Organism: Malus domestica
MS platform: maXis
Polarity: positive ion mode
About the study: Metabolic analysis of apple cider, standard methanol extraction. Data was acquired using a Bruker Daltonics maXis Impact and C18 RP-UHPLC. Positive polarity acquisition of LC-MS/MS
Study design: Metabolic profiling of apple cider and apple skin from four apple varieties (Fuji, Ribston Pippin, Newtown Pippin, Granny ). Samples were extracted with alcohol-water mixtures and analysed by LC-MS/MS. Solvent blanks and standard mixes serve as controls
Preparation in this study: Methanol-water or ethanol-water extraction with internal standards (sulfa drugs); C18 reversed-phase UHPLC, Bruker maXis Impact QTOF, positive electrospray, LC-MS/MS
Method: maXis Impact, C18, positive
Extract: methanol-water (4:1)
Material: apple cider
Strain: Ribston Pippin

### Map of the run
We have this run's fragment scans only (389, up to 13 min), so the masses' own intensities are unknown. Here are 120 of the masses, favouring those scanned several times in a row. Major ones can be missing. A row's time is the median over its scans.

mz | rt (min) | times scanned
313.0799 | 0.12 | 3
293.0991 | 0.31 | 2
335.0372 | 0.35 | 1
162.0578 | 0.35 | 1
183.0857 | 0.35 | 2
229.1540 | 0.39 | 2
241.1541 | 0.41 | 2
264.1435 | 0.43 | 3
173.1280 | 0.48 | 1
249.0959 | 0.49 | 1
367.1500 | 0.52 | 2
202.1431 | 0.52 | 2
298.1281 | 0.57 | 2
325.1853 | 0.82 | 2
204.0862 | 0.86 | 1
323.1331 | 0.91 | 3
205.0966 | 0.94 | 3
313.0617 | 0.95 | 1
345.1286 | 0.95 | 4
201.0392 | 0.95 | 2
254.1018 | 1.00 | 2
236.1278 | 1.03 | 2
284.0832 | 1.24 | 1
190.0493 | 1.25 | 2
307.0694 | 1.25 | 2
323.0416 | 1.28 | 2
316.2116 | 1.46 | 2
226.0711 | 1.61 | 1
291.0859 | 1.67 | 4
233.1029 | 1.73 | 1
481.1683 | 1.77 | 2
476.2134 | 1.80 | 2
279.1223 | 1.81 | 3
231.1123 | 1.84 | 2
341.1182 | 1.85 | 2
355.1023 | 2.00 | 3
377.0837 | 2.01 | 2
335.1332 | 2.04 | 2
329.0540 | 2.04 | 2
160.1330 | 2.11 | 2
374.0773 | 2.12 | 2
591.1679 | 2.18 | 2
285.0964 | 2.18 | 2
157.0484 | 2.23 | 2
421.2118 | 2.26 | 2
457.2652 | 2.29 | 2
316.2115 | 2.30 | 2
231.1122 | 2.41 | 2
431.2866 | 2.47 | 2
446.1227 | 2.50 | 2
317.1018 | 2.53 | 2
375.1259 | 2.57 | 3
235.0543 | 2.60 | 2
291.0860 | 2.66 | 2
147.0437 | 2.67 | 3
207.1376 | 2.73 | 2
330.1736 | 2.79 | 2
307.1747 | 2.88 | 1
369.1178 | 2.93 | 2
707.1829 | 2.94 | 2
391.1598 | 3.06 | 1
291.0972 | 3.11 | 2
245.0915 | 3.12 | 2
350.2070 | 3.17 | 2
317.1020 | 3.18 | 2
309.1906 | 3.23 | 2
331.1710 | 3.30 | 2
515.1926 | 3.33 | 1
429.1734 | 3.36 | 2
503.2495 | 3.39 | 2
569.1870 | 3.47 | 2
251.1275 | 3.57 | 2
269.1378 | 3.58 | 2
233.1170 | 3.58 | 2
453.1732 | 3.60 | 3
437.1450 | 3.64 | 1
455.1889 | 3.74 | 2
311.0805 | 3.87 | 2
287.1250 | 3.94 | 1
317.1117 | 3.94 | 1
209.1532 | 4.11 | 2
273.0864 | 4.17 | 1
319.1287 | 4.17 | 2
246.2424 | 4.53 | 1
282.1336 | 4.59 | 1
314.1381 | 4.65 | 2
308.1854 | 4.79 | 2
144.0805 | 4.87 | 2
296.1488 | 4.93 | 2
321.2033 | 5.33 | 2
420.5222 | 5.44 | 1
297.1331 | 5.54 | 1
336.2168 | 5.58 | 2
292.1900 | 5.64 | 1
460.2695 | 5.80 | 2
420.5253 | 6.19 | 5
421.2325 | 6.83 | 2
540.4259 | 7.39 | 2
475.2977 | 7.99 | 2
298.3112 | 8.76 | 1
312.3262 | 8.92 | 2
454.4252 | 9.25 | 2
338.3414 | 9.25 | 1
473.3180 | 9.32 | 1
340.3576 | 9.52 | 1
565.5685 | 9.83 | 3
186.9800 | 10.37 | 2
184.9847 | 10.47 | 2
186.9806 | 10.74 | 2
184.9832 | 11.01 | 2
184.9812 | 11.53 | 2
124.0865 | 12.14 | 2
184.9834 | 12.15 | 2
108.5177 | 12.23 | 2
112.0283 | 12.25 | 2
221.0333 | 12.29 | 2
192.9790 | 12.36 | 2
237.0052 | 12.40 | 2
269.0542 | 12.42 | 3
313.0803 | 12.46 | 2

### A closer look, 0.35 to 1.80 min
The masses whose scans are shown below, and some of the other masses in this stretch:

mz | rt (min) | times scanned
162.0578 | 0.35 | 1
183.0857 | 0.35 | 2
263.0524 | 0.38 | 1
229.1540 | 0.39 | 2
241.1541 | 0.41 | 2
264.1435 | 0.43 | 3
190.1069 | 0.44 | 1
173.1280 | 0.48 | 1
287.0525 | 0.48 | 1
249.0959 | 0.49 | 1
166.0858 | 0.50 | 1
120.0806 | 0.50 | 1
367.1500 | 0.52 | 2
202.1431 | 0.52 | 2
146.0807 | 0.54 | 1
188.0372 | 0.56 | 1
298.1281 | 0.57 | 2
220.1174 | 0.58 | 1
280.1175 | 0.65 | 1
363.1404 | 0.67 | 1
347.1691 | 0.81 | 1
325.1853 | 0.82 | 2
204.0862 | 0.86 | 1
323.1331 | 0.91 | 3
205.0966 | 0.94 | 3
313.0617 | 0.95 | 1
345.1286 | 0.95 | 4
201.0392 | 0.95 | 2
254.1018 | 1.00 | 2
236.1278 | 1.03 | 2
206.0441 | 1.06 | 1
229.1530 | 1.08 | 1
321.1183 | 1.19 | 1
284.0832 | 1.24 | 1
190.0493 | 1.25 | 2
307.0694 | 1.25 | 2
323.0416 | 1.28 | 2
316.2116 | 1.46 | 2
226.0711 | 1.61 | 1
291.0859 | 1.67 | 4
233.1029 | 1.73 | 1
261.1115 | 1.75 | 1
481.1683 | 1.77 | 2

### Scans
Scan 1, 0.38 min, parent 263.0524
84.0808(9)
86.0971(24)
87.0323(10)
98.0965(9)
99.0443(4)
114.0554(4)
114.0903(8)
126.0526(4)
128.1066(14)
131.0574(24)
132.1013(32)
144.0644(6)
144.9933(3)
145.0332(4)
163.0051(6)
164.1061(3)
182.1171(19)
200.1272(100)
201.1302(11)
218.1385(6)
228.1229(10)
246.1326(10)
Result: Fragments with one fitting formula: 84.0808 C5H10N+.

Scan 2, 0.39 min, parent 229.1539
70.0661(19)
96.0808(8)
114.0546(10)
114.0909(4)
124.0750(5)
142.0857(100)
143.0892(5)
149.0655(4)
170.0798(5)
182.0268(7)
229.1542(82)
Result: Tentatively Tmap, CC(C(=O)N1CCCC1C(=O)[O-])[N+](C)(C)C (C11H21N2O3, [M]+). This scan alone may not settle the call.
Peak assignments:
  229.1542 = precursor
  142.0857 = C7H12NO2+ (C4H9NO lost)
  124.0750 = C7H10NO+
  114.0909 = C6H12NO+
  114.0546 = C5H8NO2+
  96.0808 = C6H10N+
Candidates for C11H20N2O3 [M]+, with the chance of each:
  Tmap, CC(C(=O)N1CCCC1C(=O)[O-])[N+](C)(C)C (56%)
  not listed (44%)

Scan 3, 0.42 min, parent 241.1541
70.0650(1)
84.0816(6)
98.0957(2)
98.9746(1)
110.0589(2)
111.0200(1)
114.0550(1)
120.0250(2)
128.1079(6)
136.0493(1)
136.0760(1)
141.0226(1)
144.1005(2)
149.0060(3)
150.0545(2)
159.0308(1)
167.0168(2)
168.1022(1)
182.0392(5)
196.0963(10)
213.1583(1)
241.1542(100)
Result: Tentative composition C12H21N2O3+. This scan alone may not settle the call.

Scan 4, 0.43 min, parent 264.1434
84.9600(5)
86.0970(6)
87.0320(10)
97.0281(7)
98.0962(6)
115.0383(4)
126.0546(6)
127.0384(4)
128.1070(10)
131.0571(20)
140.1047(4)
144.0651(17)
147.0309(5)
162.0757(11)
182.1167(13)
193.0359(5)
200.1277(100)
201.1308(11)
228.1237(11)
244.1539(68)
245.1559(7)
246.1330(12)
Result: Likely formula C11H21NO6 ([M+H]+, ion C11H22NO6+).
Peak assignments:
  246.1330 = C11H20NO5+ (H2O lost)
  228.1237 = C11H18NO4+ (2 H2O lost)
  200.1277 = C10H18NO3+ (CH2O2 + H2O lost)
  182.1167 = C10H16NO2+
  162.0757 = C6H12NO4+
  144.0651 = C6H10NO3+
  128.1070 = C7H14NO+
  127.0384 = C6H7O3+
  126.0546 = C6H8NO2+
  115.0383 = C5H7O3+
  98.0962 = C6H12N+
  97.0281 = C5H5O2+
  86.0970 = C5H12N+
Candidates for C11H21NO6 [M+H]+, with the chance of each:
  CC(C)CC(NCC(=O)C(O)C(O)CO)C(=O)O (16%)
  CC(C)CC(NCC1(O)OCC(O)C1O)C(=O)O (in silico) (8%)
  CC(C)CC(NC(C=O)C(O)C(O)CO)C(=O)O (in silico) (3%)
  not listed (73%)

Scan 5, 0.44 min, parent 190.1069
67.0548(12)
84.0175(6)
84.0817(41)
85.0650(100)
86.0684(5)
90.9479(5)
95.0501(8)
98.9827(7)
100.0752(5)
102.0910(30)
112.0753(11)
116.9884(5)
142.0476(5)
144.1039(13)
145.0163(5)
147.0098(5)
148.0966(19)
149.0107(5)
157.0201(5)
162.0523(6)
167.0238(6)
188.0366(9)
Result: Ion formula C8H16NO4+; adduct and structure open. This scan alone may not settle the call.
Peak assignments:
  148.0966 = C6H14NO3+ (C2H2O lost)
  112.0753 = C6H10NO+ (C2H6O3 lost)
  102.0910 = C5H12NO+ (C3H4O3 lost)
  100.0752 = C5H10NO+ (C3H6O3 lost)
  85.0650 = C5H9O+
  67.0548 = C5H7+

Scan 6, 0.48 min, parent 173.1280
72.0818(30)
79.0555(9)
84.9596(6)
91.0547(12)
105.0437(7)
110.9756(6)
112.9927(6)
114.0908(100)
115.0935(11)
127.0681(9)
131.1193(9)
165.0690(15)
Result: [M+H]+ of C8H16N2O2, probably N-(4-acetamidobutyl)acetamide, CC(=O)NCCCCNC(C)=O. This scan alone may not settle the call.
Peak assignments:
  114.0908 = C6H12NO+ (piece *CCCCNC(C)=O)
  91.0547 = C7H7+
Candidates for C8H16N2O2 [M+H]+, with the chance of each:
  N-(4-acetamidobutyl)acetamide, CC(=O)NCCCCNC(C)=O (73%)
  not listed (27%)

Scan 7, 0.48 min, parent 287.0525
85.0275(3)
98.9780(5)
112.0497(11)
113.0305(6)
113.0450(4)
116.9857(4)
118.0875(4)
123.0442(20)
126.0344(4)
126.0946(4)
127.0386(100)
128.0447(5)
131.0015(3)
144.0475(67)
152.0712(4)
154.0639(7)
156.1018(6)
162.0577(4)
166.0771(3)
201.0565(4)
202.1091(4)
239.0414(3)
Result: Fragments with one fitting formula: 123.0442 C7H7O2+, 112.0497 C4H6N3O+.

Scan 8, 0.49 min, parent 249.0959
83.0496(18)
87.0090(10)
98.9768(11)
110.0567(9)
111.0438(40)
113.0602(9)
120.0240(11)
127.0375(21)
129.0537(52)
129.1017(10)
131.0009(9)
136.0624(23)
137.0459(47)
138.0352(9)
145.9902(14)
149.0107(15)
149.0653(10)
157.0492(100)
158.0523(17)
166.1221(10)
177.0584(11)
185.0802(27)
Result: Losses from the precursor: CH2O2 + H2O to 185.0802. Fragments with one fitting formula: 113.0602 C6H9O2+, 111.0438 C6H7O2+, 83.0496 C5H7O+.

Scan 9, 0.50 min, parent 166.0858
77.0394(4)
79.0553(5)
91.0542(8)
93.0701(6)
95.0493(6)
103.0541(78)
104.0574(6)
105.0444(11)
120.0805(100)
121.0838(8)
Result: Neutral formula C9H11NO2 ([M+H]+); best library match Phenylalanine, SMILES NC(Cc1ccccc1)C(=O)O.
Peak assignments:
  120.0805 = C8H10N+ phenylalanine immonium
  103.0541 = C8H7+ (CH5NO2 lost)
  95.0493 = C6H7O+ (C3H5NO lost)
  93.0701 = C7H9+ (piece *Cc1ccccc1)
  91.0542 = C7H7+ benzyl/tropylium

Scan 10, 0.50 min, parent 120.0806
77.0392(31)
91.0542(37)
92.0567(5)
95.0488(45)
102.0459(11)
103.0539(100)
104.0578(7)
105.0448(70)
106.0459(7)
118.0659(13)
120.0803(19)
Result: Ion formula C8H10N+; adduct and structure open. May be an in-source fragment.
Peak assignments:
  120.0803 = precursor
  103.0539 = C8H7+ (NH3 lost)
  102.0459 = C8H6+•
  91.0542 = C7H7+ (CH3N lost)
  77.0392 = C6H5+ (C2H5N lost)

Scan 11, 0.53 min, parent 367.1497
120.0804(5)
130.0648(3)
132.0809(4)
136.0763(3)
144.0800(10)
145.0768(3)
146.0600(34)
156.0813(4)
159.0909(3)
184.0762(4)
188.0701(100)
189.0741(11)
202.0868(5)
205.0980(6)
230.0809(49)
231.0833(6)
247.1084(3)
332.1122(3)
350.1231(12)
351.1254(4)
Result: Likely formula C17H22N2O7 ([M+H]+, ion C17H23N2O7+).
Peak assignments:
  350.1231 = C17H20NO7+ (NH3 lost)
  230.0809 = C13H12NO3+
  202.0868 = C12H12NO2+
  188.0701 = C11H10NO2+
  156.0813 = C11H10N+
  146.0600 = C9H8NO+
  144.0800 = C10H10N+
  120.0804 = C8H10N+
Candidates for C17H22N2O7 [M+H]+, with the chance of each:
  Tryptophan 2-C-mannoside, NC(Cc1c(C2OC(CO)C(O)C(O)C2O)[nH]c2ccccc12)C(=O)O (29%)
  1-beta-D-Glucopyranosyl-L-tryptophan, NC(Cc1cn(C2OC(CO)C(O)C(O)C2O)c2ccccc12)C(=O)O (9%)
  NC(Cc1c[nH]c2ccccc12)C(=O)OC1C(O)OC(CO)C(O)C1O (4%)
  not listed (58%)

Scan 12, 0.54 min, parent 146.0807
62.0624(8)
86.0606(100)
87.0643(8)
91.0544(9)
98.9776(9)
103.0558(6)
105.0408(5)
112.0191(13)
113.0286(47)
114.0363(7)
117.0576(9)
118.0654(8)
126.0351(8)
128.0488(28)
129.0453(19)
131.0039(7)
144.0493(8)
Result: Tentatively 4-acetamidobutanoate, CC(=O)NCCCC(=O)O (C6H11NO3, [M+H]+).

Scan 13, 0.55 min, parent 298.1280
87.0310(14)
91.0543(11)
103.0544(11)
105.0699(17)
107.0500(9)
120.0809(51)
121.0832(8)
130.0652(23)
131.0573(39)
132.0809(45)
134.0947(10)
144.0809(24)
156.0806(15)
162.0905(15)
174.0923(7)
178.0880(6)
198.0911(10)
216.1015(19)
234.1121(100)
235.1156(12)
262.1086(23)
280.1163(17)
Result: Likely formula C14H19NO6 ([M+H]+, ion C14H20NO6+).
Peak assignments:
  280.1163 = C14H18NO5+ (H2O lost)
  234.1121 = C13H16NO3+ (CH2O2 + H2O lost)
  216.1015 = C13H14NO2+
  198.0911 = C13H12NO+
  162.0905 = C10H12NO+
  156.0806 = C11H10N+
  144.0809 = C10H10N+
  132.0809 = C9H10N+
  130.0652 = C9H8N+
  120.0809 = C8H10N+
  105.0699 = C8H9+
  103.0544 = C8H7+
  91.0543 = C7H7+
Candidates for C14H19NO6 [M+H]+, with the chance of each:
  O=C(O)C(Cc1ccccc1)NCC1(O)OCC(O)C1O (28%)
  O=CC(NC(Cc1ccccc1)C(=O)O)C(O)C(O)CO (in silico) (5%)
  O=C(O)C(Cc1ccccc1)N=CC(O)C(O)C(O)CO (in silico) (3%)
  not listed (64%)

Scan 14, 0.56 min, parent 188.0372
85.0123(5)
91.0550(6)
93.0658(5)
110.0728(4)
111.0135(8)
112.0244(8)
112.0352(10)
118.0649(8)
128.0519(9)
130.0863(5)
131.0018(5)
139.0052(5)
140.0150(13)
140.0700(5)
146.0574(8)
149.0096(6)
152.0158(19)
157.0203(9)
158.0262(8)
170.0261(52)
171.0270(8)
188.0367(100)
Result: Tentative composition C7H10NO3S+. This spectrum alone may not be enough to confirm it.
Peak assignments:
  188.0367 = precursor
  170.0261 = C7H8NO2S+ (H2O lost)
  158.0262 = C6H8NO2S+ (CH2O lost)
  152.0158 = C7H6NOS+ (2 H2O lost)
  140.0700 = C7H10NO2+ (OS lost)
  111.0135 = C5H5NS+•
  91.0550 = C7H7+ (H3NO3S lost)
Candidates for C7H9NO3S [M+H]+, with the chance of each:
  5-(2-hydroxyethyl)-4-methyl-1,3-thiazole-2-carboxylic acid, Cc1nc(C(=O)O)sc1CCO (13%)
  not listed (87%)

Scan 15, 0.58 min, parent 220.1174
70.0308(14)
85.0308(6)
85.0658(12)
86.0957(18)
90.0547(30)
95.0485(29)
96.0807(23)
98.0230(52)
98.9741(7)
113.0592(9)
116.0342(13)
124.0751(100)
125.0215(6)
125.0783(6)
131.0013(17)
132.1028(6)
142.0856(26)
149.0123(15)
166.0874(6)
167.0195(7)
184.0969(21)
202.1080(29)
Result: [M+H]+ of C9H17NO5. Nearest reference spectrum pantothenic acid, CC(C)(CO)C(O)C(=O)NCCC(=O)O; the fit is partial, so an isomer is as likely.
Peak assignments:
  202.1080 = C9H16NO4+ (H2O lost)
  184.0969 = C9H14NO3+ (2 H2O lost)
  142.0856 = C7H12NO2+ (C2H6O3 lost)
  124.0751 = C7H10NO+
  116.0342 = C4H6NO3+
  113.0592 = C6H9O2+
  98.0230 = C4H4NO2+
  96.0807 = C6H10N+
  95.0485 = C6H7O+
  90.0547 = C3H8NO2+
  86.0957 = C5H12N+

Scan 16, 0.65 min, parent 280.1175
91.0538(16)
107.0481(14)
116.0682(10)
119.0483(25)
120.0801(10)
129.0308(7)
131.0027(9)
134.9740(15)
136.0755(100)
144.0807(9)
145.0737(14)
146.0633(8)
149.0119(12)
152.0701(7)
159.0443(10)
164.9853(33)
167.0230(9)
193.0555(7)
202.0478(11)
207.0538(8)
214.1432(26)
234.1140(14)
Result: Likely formula C14H17NO5 ([M+H]+, ion C14H18NO5+).
Peak assignments:
  159.0443 = C10H7O2+
  152.0701 = C8H10NO2+
  144.0807 = C10H10N+
  136.0755 = C8H10NO+
  120.0801 = C8H10N+
  119.0483 = C8H7O+
  107.0481 = C7H7O+
  91.0538 = C7H7+

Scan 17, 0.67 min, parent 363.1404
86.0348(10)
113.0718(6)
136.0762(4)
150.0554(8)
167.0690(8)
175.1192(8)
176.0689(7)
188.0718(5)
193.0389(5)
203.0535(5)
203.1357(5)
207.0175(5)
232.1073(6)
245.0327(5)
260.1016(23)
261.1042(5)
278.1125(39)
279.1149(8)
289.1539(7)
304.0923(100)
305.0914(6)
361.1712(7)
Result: Unassigned.

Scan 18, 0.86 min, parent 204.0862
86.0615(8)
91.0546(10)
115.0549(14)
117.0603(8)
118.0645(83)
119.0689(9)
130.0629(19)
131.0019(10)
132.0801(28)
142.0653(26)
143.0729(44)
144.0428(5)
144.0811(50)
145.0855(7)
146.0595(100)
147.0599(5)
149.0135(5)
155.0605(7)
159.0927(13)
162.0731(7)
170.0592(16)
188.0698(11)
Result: Tentative composition C8H14NO5+. This spectrum alone may not be enough to confirm it. Much of the strong signal is not assigned to this ion.

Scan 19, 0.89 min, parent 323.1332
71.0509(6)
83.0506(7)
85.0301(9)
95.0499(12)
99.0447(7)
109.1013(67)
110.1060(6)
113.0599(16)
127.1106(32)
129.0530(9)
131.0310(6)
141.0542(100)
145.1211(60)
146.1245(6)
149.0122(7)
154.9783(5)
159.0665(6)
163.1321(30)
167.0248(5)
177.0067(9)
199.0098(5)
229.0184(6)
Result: Fragments with one fitting formula: 163.1321 C8H19O3+, 113.0599 C6H9O2+, 109.1013 C8H13+.

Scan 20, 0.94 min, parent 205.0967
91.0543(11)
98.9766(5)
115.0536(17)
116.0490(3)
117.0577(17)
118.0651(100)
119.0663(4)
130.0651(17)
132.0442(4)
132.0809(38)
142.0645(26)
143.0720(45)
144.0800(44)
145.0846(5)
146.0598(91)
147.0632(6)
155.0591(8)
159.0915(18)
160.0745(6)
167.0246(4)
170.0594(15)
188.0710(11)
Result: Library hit: Tryptophan; C11H12N2O2; [M+H]+; NC(Cc1c[nH]c2ccccc12)C(=O)O.
Peak assignments:
  188.0710 = C11H10NO2+ (NH3 lost)
  170.0594 = C11H8NO+ (H2O + NH3 lost)
  159.0915 = C10H11N2+ tryptophan immonium
  146.0598 = C9H8NO+ (C2H5NO lost)
  144.0800 = C10H10N+ (CH3NO2 lost)
  143.0720 = C10H9N+•
  142.0645 = C10H8N+ (CH5NO2 lost)
  132.0809 = C9H10N+ (piece *Cc1c[nH]c2ccccc12)
  130.0651 = C9H8N+ indolylmethyl (quinolinium)
  118.0651 = C8H8N+ (piece *c1c[nH]c2ccccc12)
  117.0577 = C8H7N+•
  115.0536 = C9H7+ (C2H6N2O2 lost)
  91.0543 = C7H7+

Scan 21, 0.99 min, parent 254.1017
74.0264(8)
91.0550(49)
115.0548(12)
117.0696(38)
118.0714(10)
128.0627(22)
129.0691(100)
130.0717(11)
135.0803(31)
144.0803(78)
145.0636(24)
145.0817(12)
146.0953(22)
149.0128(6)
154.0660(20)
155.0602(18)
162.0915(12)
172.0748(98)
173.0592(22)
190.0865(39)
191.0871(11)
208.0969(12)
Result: Likely formula C12H15NO5 ([M+H]+, ion C12H16NO5+).
Peak assignments:
  208.0969 = C11H14NO3+ (CH2O2 lost)
  190.0865 = C11H12NO2+ (CH2O2 + H2O lost)
  173.0592 = C11H9O2+
  172.0748 = C11H10NO+
  162.0915 = C10H12NO+ (C2H4O4 lost)
  146.0953 = C10H12N+
  145.0636 = C10H9O+
  144.0803 = C10H10N+
  135.0803 = C9H11O+
  129.0691 = C10H9+
  128.0627 = C10H8+•
  117.0696 = C9H9+
  115.0548 = C9H7+
  91.0550 = C7H7+

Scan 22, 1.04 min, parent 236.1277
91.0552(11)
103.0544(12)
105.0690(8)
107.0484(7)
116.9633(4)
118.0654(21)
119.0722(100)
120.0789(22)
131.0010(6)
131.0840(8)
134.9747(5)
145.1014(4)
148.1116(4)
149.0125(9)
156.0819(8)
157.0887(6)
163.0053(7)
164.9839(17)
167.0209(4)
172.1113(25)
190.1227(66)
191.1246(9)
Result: Likely formula C13H17NO3 ([M+H]+, ion C13H18NO3+).
Peak assignments:
  190.1227 = C12H16NO+ (CH2O2 lost)
  172.1113 = C12H14N+ (CH2O2 + H2O lost)
  148.1116 = C10H14N+ (C3H4O3 lost)
  145.1014 = C11H13+ (C2H5NO3 lost)
  119.0722 = C8H9N+•
  118.0654 = C8H8N+
  107.0484 = C7H7O+
  105.0690 = C8H9+
  103.0544 = C8H7+
Candidates for C13H17NO3 [M+H]+, with the chance of each:
  CC(=O)C(C)NC(Cc1ccccc1)C(=O)O (in silico) (19%)
  not listed (81%)

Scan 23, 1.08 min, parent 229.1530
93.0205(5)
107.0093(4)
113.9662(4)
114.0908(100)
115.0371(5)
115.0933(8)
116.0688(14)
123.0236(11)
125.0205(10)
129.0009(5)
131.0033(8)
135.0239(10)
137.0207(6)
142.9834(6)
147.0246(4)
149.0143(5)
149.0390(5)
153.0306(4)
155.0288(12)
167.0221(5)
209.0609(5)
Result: Likely formula C11H20N2O3 ([M+H]+, ion C11H21N2O3+). This scan alone may not settle the call.
Peak assignments:
  114.0908 = C6H12NO+

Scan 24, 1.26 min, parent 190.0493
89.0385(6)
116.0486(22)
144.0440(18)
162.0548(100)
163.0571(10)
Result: C10H7NO3, seen as [M+H]+. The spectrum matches Kynurenic acid, O=C(O)c1cc(=O)c2ccccc2[nH]1 (MSI level 2).
Peak assignments:
  162.0548 = C9H8NO2+ (CO lost)
  144.0440 = C9H6NO+ (CH2O2 lost)
  116.0486 = C8H6N+ (C2H2O3 lost)
  89.0385 = C7H5+

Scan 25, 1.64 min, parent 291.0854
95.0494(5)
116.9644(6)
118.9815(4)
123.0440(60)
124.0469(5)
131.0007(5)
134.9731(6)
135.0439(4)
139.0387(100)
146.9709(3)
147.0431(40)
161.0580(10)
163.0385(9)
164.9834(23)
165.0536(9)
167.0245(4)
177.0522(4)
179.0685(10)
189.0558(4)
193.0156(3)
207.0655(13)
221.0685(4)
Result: [M+H]+ of epicatechin (C15H14O6); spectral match. Oc1cc(O)c2c(c1)OC(c1ccc(O)c(O)c1)C(O)C2 Ambiguous: 3`,4,4`,5,7-Pentahydroxyflavan (Oc1cc(O)c2c(c1)OC(c1ccc(O)c(O)c1)CC2O) fits too.
Peak assignments:
  207.0655 = C11H11O4+ (C4H4O2 lost)
  165.0536 = C9H9O3+
  163.0385 = C9H7O3+
  147.0431 = C9H7O2+
  139.0387 = C7H7O3+
  135.0439 = C8H7O2+
  123.0440 = C7H7O2+
  95.0494 = C6H7O+

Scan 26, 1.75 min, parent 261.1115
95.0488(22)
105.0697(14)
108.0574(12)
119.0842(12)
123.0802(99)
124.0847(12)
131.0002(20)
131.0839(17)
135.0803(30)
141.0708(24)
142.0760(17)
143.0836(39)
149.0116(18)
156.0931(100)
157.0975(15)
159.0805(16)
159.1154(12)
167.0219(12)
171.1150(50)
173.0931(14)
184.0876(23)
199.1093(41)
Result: Ion formula C15H17O4+; adduct and structure open. Another ion of the same compound would help confirm this.
Peak assignments:
  184.0876 = C13H12O+•
  159.0805 = C11H11O+
  156.0931 = C12H12+•
  135.0803 = C9H11O+
  123.0802 = C8H11O+
  108.0574 = C7H8O+•
  105.0697 = C8H9+
  95.0488 = C6H7O+

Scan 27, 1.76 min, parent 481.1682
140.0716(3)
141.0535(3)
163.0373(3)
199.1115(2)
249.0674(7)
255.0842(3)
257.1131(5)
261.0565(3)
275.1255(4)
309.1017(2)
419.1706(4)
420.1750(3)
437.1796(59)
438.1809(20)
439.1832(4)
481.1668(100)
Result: Likely formula C21H30O11 ([M+Na]+, ion C21H30NaO11+).
Peak assignments:
  481.1668 = precursor
  437.1796 = C20H30NaO9+ (CO2 lost)
  275.1255 = C14H20NaO4+
  261.0565 = C8H14NaO8+
  257.1131 = C14H18NaO3+
  255.0842 = C10H16NaO6+
  141.0535 = C7H9O3+

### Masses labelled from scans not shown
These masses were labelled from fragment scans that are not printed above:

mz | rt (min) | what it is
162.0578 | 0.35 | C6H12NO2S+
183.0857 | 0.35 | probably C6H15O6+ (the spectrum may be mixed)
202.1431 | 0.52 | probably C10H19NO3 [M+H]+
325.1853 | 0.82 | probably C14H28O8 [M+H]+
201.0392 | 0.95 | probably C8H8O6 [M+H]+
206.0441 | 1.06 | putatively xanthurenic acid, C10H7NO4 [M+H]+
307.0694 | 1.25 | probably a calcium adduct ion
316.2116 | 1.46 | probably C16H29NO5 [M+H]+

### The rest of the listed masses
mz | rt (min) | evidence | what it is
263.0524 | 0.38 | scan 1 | unlabelled
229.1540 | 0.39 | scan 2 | tentatively Tmap, C11H21N2O3 [M]+
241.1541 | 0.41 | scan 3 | tentatively C12H21N2O3+
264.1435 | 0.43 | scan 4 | probably C11H21NO6 [M+H]+
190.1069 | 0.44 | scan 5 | probably C8H16NO4+
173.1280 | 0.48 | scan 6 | likely N-(4-acetamidobutyl)acetamide, C8H16N2O2 [M+H]+
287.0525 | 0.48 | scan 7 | unlabelled
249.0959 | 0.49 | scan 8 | unlabelled
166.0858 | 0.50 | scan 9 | putatively Phenylalanine, C9H11NO2 [M+H]+
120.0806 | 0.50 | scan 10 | C8H10N+
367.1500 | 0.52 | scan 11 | probably C17H22N2O7 [M+H]+
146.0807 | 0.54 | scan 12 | tentatively 4-acetamidobutanoate, C6H11NO3 [M+H]+
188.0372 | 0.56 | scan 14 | tentatively C7H10NO3S+
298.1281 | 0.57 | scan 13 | probably C14H19NO6 [M+H]+
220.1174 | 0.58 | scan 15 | tentatively pantothenic acid or an isomer, C9H17NO5 [M+H]+
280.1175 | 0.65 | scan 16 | probably C14H17NO5 [M+H]+
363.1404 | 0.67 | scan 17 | unlabelled
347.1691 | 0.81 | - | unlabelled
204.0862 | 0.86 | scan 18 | tentatively C8H14NO5+ (the spectrum may be mixed)
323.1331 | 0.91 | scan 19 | unlabelled
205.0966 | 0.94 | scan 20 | putatively Tryptophan, C11H12N2O2 [M+H]+
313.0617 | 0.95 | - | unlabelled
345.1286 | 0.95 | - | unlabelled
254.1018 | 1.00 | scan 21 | probably C12H15NO5 [M+H]+
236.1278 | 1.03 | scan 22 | probably C13H17NO3 [M+H]+
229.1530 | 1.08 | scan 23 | probably C11H20N2O3 [M+H]+
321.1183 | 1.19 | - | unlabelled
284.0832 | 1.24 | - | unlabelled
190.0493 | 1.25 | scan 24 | putatively Kynurenic acid, C10H7NO3 [M+H]+
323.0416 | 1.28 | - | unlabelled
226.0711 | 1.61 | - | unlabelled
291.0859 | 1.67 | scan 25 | putatively epicatechin or an isomer, C15H14O6 [M+H]+
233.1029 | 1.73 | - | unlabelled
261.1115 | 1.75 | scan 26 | probably C15H17O4+
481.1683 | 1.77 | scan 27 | probably C21H30O11 [M+Na]+